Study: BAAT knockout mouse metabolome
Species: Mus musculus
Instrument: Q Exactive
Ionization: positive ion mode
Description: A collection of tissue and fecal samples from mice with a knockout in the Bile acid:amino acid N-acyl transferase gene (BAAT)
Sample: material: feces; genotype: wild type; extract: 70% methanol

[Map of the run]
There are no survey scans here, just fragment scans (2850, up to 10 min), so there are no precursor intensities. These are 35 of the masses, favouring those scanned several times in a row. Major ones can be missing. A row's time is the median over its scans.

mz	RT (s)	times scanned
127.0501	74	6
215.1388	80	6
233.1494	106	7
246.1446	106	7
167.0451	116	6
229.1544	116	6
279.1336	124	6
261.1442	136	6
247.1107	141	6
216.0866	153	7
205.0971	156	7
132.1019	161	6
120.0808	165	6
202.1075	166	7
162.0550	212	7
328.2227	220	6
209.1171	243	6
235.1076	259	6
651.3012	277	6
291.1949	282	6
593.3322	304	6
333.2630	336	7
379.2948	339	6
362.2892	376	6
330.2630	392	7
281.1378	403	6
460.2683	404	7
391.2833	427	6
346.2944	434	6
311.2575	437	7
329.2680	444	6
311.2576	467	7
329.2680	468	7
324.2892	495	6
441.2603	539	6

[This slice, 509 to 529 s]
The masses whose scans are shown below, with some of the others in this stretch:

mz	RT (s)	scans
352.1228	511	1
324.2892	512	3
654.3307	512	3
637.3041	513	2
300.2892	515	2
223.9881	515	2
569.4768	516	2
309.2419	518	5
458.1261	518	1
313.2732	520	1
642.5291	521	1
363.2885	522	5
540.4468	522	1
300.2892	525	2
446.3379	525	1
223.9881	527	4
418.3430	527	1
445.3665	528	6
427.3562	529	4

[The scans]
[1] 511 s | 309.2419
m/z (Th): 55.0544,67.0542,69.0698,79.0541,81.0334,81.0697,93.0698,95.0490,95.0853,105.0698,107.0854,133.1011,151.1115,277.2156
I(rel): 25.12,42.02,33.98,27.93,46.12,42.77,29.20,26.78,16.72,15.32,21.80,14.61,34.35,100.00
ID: Precursor loses CH4O to 277.2156. Tentatively the lipid FA 18:3;O methyl ester (C19H32O3, [M+H]+).

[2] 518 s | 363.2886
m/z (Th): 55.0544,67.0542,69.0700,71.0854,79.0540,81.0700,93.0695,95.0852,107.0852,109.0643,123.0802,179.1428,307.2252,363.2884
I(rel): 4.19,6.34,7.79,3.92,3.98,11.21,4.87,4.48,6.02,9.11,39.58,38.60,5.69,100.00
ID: Precursor loses C4H8 to 307.2252. Tentatively methyl 11-(3,4-dimethyl-5-pentylfuran-2-yl)undec-10-enoate, CCCCCc1oc(C=CCCCCCCCCC(=O)OC)c(C)c1C or a related isomer (C23H38O3, [M+H]+).

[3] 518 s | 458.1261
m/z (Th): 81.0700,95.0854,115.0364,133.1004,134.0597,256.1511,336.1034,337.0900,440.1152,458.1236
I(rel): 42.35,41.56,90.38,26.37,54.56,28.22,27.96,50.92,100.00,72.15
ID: Tentative composition C17H25NNaO12+. This ion alone may not settle the call.

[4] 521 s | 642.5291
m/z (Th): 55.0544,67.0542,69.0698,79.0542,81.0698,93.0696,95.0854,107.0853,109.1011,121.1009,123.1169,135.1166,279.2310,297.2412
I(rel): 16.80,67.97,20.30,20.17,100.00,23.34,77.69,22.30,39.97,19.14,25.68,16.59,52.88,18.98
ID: Tentative composition C37H72NO7+.

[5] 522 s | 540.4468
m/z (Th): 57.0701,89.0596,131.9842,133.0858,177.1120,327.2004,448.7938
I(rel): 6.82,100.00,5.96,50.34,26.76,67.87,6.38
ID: Tentatively CCCCCCCCCCCCCCOCCOCCOCCOCCOCCOCCOCCO or a related isomer (C28H58O8, [M+NH4]+).

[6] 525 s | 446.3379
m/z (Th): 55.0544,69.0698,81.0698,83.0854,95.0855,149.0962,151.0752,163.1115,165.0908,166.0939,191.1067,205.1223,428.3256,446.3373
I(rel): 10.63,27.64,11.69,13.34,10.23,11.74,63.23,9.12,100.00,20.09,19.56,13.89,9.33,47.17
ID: Low-mass fragments fit 149.0962 C10H13O+, 83.0854 C6H11+, 81.0698 C6H9+, 69.0698 C5H9+, 55.0544 C4H7+. Tentative formulas, best first: C26H44N3O3+, score 0.85. The first would be C26H43N3O3 as [M+H]+. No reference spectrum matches.

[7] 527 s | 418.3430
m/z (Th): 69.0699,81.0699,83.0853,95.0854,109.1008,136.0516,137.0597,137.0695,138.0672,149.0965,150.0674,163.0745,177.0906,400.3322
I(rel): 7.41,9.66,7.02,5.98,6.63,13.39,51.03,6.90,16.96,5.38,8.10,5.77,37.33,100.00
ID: Precursor loses H2O to 400.3322. Low-mass fragments fit 137.0597 C8H9O2+, 109.1008 C8H13+, 83.0853 C6H11+, 81.0699 C6H9+, 69.0699 C5H9+. Tentative formulas, best first: C25H44N3O2+, score 0.79. The first would be C25H43N3O2 as [M+H]+. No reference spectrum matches.

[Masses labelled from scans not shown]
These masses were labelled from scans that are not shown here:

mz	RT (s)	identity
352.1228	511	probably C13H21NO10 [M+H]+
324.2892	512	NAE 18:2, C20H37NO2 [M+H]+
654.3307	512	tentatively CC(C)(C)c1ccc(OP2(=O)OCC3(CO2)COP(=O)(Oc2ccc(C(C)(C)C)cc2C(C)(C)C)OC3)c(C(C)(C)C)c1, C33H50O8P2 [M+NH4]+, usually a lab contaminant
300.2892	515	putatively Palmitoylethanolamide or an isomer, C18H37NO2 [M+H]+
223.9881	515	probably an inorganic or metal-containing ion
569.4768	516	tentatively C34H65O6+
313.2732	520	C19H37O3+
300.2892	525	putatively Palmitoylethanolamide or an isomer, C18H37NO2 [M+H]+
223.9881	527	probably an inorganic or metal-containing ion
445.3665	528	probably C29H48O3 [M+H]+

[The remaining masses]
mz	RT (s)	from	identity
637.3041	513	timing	probably [M+H]+ of the molecule that gives 654.3307 (C33H50O8P2), usually a lab contaminant
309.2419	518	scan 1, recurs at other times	tentatively FA 18:3;O methyl ester, C19H32O3 [M+H]+ (perhaps background, or a peak's tail)
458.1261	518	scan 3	tentatively C17H25NNaO12+
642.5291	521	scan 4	tentatively C37H72NO7+
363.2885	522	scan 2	tentatively methyl 11-(3,4-dimethyl-5-pentylfuran-2-yl)undec-10-enoate or an isomer, C23H38O3 [M+H]+
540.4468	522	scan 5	tentatively CCCCCCCCCCCCCCOCCOCCOCCOCCOCCOCCOCCO or an isomer, C28H58O8 [M+NH4]+, usually a lab contaminant
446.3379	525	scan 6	no label
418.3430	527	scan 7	no label
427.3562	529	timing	probably [M+H-H2O]+ of the molecule that gives 445.3665 (C29H48O3)

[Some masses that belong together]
- At 512 s, 2 masses probably come from one molecule, tentatively CC(C)(C)c1ccc(OP2(=O)OCC3(CO2)COP(=O)(Oc2ccc(C(C)(C)C)cc2C(C)(C)C)OC3)c(C(C)(C)C)c1 (C33H50O8P2), usually a lab contaminant: 654.3307 [M+NH4]+ and 637.3041 [M+H]+.
- At 528 s, 2 masses probably come from one molecule, C29H48O3: 445.3665 [M+H]+ and 427.3562 [M+H-H2O]+.